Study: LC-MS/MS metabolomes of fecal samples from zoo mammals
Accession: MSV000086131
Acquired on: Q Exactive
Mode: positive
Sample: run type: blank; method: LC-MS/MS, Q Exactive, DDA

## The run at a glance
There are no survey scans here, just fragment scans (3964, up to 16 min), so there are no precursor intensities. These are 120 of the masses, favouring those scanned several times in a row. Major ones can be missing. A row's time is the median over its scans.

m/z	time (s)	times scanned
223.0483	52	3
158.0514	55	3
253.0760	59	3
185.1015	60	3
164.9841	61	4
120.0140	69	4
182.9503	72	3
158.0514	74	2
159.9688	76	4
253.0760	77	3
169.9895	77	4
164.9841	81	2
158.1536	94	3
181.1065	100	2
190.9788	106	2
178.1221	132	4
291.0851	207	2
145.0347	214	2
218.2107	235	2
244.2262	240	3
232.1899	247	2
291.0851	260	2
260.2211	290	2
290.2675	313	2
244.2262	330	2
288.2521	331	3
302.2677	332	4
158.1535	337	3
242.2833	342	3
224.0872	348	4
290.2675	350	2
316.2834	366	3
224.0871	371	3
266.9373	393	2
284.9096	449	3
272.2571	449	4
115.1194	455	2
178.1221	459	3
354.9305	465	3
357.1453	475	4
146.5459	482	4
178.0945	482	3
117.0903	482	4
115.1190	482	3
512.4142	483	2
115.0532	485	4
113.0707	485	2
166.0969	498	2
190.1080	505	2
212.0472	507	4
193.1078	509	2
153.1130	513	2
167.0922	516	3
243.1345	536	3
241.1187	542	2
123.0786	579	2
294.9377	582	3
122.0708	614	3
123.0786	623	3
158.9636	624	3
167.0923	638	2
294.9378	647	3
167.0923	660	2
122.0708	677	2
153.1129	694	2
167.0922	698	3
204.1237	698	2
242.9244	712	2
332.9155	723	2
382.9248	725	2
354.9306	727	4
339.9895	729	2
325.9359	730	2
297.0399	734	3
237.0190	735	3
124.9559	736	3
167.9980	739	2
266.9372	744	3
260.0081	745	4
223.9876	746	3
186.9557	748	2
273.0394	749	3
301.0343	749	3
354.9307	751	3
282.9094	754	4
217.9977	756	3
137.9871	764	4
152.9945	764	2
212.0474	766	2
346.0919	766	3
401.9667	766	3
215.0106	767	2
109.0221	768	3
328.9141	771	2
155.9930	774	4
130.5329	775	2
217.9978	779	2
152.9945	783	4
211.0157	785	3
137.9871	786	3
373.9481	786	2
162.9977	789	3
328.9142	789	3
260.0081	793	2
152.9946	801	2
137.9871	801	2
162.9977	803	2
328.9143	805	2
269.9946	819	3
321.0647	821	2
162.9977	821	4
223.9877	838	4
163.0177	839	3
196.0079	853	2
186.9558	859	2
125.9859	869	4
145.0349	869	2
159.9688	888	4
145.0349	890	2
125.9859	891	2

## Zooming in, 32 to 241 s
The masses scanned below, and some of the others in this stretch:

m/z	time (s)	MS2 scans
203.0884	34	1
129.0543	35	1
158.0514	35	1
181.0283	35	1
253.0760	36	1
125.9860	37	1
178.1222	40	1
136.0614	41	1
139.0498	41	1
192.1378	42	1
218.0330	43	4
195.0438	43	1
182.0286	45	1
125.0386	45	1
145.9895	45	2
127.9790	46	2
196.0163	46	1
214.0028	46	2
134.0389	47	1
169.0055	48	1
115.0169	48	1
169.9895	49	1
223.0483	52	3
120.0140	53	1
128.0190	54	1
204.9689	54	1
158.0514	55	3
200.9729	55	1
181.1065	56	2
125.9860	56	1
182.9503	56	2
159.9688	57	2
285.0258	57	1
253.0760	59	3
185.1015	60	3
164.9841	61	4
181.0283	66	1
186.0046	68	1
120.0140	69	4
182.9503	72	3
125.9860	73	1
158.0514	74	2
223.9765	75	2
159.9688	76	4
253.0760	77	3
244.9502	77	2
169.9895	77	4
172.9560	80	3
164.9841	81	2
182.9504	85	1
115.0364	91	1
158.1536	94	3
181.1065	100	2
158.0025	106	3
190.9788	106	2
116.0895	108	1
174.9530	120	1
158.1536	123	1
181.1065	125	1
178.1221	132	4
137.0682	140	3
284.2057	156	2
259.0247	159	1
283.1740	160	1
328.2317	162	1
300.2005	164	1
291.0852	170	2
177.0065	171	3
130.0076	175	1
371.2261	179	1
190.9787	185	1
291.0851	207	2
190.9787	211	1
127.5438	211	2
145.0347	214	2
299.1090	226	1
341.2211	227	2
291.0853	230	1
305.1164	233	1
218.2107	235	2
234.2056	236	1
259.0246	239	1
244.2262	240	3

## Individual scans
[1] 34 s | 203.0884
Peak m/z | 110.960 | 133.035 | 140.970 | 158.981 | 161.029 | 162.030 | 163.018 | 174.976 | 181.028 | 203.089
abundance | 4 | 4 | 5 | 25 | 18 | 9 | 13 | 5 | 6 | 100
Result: Composition C7H16NaO5+; not identified further. This ion alone may not settle the call.

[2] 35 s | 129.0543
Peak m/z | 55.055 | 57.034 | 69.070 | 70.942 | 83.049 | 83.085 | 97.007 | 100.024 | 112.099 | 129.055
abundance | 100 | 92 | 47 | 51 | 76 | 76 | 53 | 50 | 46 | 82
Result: Composition C6H9O3+; not identified further.

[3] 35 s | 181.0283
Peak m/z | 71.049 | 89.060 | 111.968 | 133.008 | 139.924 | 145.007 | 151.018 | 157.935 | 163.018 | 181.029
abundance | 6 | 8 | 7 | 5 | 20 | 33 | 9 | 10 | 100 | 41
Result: Precursor loses H2O to 163.018, 2 H2O to 145.007. Small ions: 89.060 C4H9O2+. No formula scored well. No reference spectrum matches.

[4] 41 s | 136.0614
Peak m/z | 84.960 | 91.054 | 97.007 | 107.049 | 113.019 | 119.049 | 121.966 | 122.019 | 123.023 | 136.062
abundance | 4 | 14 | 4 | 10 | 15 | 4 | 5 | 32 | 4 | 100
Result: Tentative composition C5H6N5+. A better scan would help confirm this.

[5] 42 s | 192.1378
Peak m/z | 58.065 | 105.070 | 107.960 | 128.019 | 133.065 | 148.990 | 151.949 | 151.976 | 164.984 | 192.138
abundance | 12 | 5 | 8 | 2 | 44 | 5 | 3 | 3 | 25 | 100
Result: Composition C12H18NO+; not identified further.
Peak assignments:
- 58.065 C3H8N+
- 105.070 C8H9+
- 133.065 C9H9O+
- 192.138 C12H18NO+ (precursor)
Ranked candidates for C12H18NO [M]+:
- (4-acetylphenyl)methyl-trimethylazanium, CC(=O)c1ccc(C[N+](C)(C)C)cc1 0.21
- not listed 0.79

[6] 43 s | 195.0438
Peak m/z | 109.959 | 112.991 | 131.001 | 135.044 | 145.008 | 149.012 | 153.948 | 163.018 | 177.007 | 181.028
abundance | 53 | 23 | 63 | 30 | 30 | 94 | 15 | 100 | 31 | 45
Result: Likely calcium adduct ion: CaC7H11N2O2+.

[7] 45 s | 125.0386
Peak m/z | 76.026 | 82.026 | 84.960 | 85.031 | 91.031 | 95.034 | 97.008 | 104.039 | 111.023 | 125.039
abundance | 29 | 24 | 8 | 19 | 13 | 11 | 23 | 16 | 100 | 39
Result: Likely metal adduct ion.

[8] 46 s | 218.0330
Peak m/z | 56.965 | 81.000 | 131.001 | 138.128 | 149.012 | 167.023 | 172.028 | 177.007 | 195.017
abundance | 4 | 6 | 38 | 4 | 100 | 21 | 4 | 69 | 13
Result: Likely metal adduct ion.

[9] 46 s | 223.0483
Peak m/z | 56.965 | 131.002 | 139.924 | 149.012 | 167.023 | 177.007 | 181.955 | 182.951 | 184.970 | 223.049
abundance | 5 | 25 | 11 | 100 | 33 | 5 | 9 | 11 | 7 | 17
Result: Likely metal adduct ion.

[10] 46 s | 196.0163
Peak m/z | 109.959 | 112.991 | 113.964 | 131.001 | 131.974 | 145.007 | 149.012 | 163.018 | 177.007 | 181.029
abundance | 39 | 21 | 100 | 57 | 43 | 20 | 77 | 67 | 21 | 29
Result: Likely inorganic or metal-containing ion.

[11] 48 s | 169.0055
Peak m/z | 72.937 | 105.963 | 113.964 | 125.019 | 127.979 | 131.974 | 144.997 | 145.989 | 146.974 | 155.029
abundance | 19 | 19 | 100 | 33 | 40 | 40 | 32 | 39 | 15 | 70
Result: Likely iron adduct ion: FeC5H9N2O+.

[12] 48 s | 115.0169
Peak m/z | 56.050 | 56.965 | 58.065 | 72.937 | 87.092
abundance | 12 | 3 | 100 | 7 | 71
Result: No formula scored well. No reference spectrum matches.

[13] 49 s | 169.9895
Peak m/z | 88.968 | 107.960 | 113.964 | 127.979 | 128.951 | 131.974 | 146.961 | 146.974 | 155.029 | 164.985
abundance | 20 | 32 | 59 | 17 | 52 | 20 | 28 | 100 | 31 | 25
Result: Likely inorganic or metal-containing ion.

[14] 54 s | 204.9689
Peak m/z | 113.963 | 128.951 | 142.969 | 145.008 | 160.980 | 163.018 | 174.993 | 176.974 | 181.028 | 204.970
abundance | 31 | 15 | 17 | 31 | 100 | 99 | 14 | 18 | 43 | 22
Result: Precursor loses CO to 176.974, CO2 to 160.980. No formula scored well. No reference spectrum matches.

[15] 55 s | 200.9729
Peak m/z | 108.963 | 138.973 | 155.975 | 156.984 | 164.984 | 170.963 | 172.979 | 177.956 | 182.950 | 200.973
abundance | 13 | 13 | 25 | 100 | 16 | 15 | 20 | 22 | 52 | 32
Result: Likely inorganic or metal-containing ion.

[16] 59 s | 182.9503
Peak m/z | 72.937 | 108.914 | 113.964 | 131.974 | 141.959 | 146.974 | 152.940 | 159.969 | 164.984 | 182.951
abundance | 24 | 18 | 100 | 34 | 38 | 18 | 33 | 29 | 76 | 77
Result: Likely iron adduct ion: FeC3H8O3Cl+.

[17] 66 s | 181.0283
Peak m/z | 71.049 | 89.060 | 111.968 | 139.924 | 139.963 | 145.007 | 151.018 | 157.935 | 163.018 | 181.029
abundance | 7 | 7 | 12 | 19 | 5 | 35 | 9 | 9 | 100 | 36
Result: Precursor loses H2O to 163.018, 2 H2O to 145.007. Small ions: 89.060 C4H9O2+. No formula scored well. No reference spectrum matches.

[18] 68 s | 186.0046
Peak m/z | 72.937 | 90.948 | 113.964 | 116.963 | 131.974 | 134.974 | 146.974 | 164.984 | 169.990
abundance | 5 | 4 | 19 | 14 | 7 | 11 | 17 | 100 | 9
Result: Likely inorganic or metal-containing ion.

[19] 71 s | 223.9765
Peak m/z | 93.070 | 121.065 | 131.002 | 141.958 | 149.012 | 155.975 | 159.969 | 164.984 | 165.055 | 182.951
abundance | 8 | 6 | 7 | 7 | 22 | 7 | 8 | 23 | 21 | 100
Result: Likely inorganic or metal-containing ion.

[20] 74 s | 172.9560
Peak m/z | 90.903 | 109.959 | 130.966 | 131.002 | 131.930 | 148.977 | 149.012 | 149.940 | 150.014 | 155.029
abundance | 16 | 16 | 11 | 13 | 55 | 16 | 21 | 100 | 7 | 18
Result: Likely inorganic or metal-containing ion.

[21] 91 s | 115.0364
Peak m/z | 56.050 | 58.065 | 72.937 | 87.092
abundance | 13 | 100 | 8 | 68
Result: No formula scored well. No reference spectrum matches.

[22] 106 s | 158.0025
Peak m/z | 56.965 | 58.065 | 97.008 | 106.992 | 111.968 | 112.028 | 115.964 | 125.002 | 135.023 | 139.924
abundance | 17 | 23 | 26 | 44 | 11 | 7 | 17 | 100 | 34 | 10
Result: No formula scored well. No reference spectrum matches.

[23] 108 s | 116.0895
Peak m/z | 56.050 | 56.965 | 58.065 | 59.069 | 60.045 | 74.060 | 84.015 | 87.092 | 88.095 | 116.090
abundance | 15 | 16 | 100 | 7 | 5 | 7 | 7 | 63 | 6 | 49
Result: Tentatively 1,3-Dimethyl-2-imidazolidinone, CN1CCN(C)C1=O (C5H10N2O, [M+H]+). What was isolated is the M+1 isotope of that ion.

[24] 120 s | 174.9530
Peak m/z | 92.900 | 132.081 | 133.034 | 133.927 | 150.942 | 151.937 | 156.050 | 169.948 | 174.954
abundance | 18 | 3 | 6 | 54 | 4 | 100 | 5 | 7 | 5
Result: Likely inorganic or metal-containing ion.

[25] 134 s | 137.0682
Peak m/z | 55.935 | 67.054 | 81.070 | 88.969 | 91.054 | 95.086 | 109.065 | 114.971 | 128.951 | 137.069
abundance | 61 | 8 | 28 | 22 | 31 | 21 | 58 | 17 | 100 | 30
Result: Small ions: 67.054 C5H7+. No formula scored well. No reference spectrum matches.

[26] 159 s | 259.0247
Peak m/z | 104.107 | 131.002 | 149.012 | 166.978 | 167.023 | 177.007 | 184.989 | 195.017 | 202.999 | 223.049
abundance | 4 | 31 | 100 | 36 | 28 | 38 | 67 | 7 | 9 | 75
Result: Likely metal adduct ion.

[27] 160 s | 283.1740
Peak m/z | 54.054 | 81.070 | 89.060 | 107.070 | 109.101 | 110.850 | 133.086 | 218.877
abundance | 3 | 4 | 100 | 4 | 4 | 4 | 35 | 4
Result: [M+H]+ of C12H26O7, probably Hexaethylene glycol, OCCOCCOCCOCCOCCOCCO. Likely class: Organooxygen compounds.
Peak assignments:
- 81.070 C6H9+
- 89.060 C4H9O2+
- 109.101 C8H13+
- 133.086 C6H13O3+
Ranked candidates for C12H26O7 [M+H]+:
- Hexaethylene glycol, OCCOCCOCCOCCOCCOCCO 0.81
- not listed 0.19

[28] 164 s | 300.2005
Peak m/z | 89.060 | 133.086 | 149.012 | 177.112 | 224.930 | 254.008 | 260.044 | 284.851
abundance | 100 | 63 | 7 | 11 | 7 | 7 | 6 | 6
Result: Appears at about the same time as scan 27, and the two masses fit one molecule, C12H26O7, as [M+H]+ there and [M+NH4]+ here. Best structure, with high confidence: Hexaethylene glycol, OCCOCCOCCOCCOCCOCCO (C12H26O7, [M+NH4]+). Likely class: Organooxygen compounds.
Peak assignments:
- 89.060 C4H9O2+
- 133.086 C6H13O3+
Ranked candidates for C12H26O7 [M+NH4]+:
- Hexaethylene glycol, OCCOCCOCCOCCOCCOCCO 0.91
- not listed 0.09

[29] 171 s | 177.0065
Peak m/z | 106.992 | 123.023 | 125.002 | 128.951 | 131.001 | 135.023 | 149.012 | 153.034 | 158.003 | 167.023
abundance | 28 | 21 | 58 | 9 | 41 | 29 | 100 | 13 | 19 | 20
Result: Likely calcium adduct ion: CaC5H8NO2Na+.

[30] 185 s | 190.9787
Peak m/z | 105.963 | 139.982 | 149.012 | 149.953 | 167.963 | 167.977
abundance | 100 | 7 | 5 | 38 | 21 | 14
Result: Likely inorganic or metal-containing ion.

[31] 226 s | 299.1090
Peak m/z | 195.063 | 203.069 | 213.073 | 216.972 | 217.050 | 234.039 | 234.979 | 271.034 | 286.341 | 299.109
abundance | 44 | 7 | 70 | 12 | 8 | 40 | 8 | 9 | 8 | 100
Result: C12H20NaO7+; most likely C12H20O7 as [M+Na]+. No structure assigned.
Peak assignments:
- 195.063 C8H12NaO4+
- 203.069 C12H11O3+
- 213.073 C8H14NaO5+
- 299.109 C12H20NaO7+ (precursor)

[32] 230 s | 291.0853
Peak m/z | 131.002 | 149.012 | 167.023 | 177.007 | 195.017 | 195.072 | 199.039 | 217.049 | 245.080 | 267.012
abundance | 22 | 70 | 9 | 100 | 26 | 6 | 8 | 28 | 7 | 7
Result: Likely metal adduct ion.

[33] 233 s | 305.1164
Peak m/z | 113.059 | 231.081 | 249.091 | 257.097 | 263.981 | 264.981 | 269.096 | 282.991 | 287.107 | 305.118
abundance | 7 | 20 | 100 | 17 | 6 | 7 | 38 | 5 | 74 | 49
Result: Formula only (level 4): ion C20H17O3+; adduct uncertain.
Peak assignments:
- 113.059 C6H9O2+
- 231.081 C17H11O+
- 249.091 C17H13O2+
- 257.097 C19H13O+
- 269.096 C20H13O+
- 287.107 C20H15O2+
- 305.118 C20H17O3+ (precursor)

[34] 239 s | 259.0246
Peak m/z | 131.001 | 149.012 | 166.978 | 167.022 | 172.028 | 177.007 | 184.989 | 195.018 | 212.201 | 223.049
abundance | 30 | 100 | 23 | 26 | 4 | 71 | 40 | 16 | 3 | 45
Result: Likely metal adduct ion.

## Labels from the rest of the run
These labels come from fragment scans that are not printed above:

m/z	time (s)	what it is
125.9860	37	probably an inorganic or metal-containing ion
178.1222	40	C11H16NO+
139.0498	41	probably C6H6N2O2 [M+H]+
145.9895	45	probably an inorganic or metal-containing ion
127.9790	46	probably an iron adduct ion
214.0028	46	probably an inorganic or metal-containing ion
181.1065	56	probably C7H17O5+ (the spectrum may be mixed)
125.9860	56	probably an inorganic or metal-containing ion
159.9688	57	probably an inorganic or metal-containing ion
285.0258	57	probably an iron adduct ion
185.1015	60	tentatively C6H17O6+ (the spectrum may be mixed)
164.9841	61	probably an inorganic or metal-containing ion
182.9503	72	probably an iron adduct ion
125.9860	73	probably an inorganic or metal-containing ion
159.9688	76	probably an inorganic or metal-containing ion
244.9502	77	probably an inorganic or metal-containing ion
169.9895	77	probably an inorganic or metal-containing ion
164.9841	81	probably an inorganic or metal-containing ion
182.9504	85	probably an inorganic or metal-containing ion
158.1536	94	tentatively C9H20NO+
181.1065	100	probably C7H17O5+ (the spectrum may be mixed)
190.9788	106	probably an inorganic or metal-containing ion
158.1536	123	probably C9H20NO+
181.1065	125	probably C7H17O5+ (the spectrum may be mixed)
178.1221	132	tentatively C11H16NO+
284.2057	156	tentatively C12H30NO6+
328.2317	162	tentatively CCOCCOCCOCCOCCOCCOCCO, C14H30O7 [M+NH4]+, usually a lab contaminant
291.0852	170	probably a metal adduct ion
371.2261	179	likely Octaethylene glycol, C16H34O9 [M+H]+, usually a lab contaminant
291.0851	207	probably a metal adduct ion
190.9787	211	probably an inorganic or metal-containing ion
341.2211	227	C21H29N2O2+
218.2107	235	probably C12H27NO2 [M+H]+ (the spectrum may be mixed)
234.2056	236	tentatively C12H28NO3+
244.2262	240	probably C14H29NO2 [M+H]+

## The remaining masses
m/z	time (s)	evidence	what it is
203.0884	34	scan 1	probably C7H16NaO5+
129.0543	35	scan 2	probably C6H9O3+
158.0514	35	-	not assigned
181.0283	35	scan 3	not assigned
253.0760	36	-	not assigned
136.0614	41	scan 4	tentatively C5H6N5+
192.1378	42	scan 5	C12H18NO+
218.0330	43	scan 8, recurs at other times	probably a metal adduct ion (perhaps background, or a peak's tail)
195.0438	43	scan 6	probably a calcium adduct ion
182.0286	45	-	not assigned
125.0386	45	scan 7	probably a metal adduct ion
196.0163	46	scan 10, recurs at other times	probably an inorganic or metal-containing ion (perhaps background, or a peak's tail)
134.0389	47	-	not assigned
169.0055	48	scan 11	probably an iron adduct ion
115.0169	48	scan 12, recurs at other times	not assigned (perhaps background, or a peak's tail)
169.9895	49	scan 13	probably an inorganic or metal-containing ion
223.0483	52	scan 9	probably a metal adduct ion
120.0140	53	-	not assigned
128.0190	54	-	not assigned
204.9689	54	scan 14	not assigned
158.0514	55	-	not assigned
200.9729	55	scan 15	probably an inorganic or metal-containing ion
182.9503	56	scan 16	probably an iron adduct ion
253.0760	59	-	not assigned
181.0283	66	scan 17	not assigned
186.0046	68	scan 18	probably an inorganic or metal-containing ion
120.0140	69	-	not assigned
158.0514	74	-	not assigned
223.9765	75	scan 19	probably an inorganic or metal-containing ion
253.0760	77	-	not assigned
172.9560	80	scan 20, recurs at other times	probably an inorganic or metal-containing ion (perhaps background, or a peak's tail)
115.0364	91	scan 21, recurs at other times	not assigned (perhaps background, or a peak's tail)
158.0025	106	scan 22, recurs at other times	not assigned (perhaps background, or a peak's tail)
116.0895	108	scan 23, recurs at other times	perhaps an isotope peak of C5H11N2O+ (perhaps background, or a peak's tail)
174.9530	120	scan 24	probably an inorganic or metal-containing ion
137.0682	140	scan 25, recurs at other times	not assigned (perhaps background, or a peak's tail)
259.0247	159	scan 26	probably a metal adduct ion
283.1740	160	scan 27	likely Hexaethylene glycol, C12H26O7 [M+H]+, usually a lab contaminant
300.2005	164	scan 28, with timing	probably [M+NH4]+ of the molecule that gives 283.1740 (likely Hexaethylene glycol), usually a lab contaminant
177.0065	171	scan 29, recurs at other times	probably a calcium adduct ion (perhaps background, or a peak's tail)
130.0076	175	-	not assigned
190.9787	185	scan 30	probably an inorganic or metal-containing ion
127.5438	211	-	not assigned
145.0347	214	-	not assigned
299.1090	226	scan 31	probably C12H20O7 [M+Na]+
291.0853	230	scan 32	probably a metal adduct ion
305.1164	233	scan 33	C20H17O3+
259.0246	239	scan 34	probably a metal adduct ion

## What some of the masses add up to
- At 160 s, 2 masses probably come from one molecule, likely Hexaethylene glycol (C12H26O7), usually a lab contaminant: 283.1740 [M+H]+ and 300.2005 [M+NH4]+.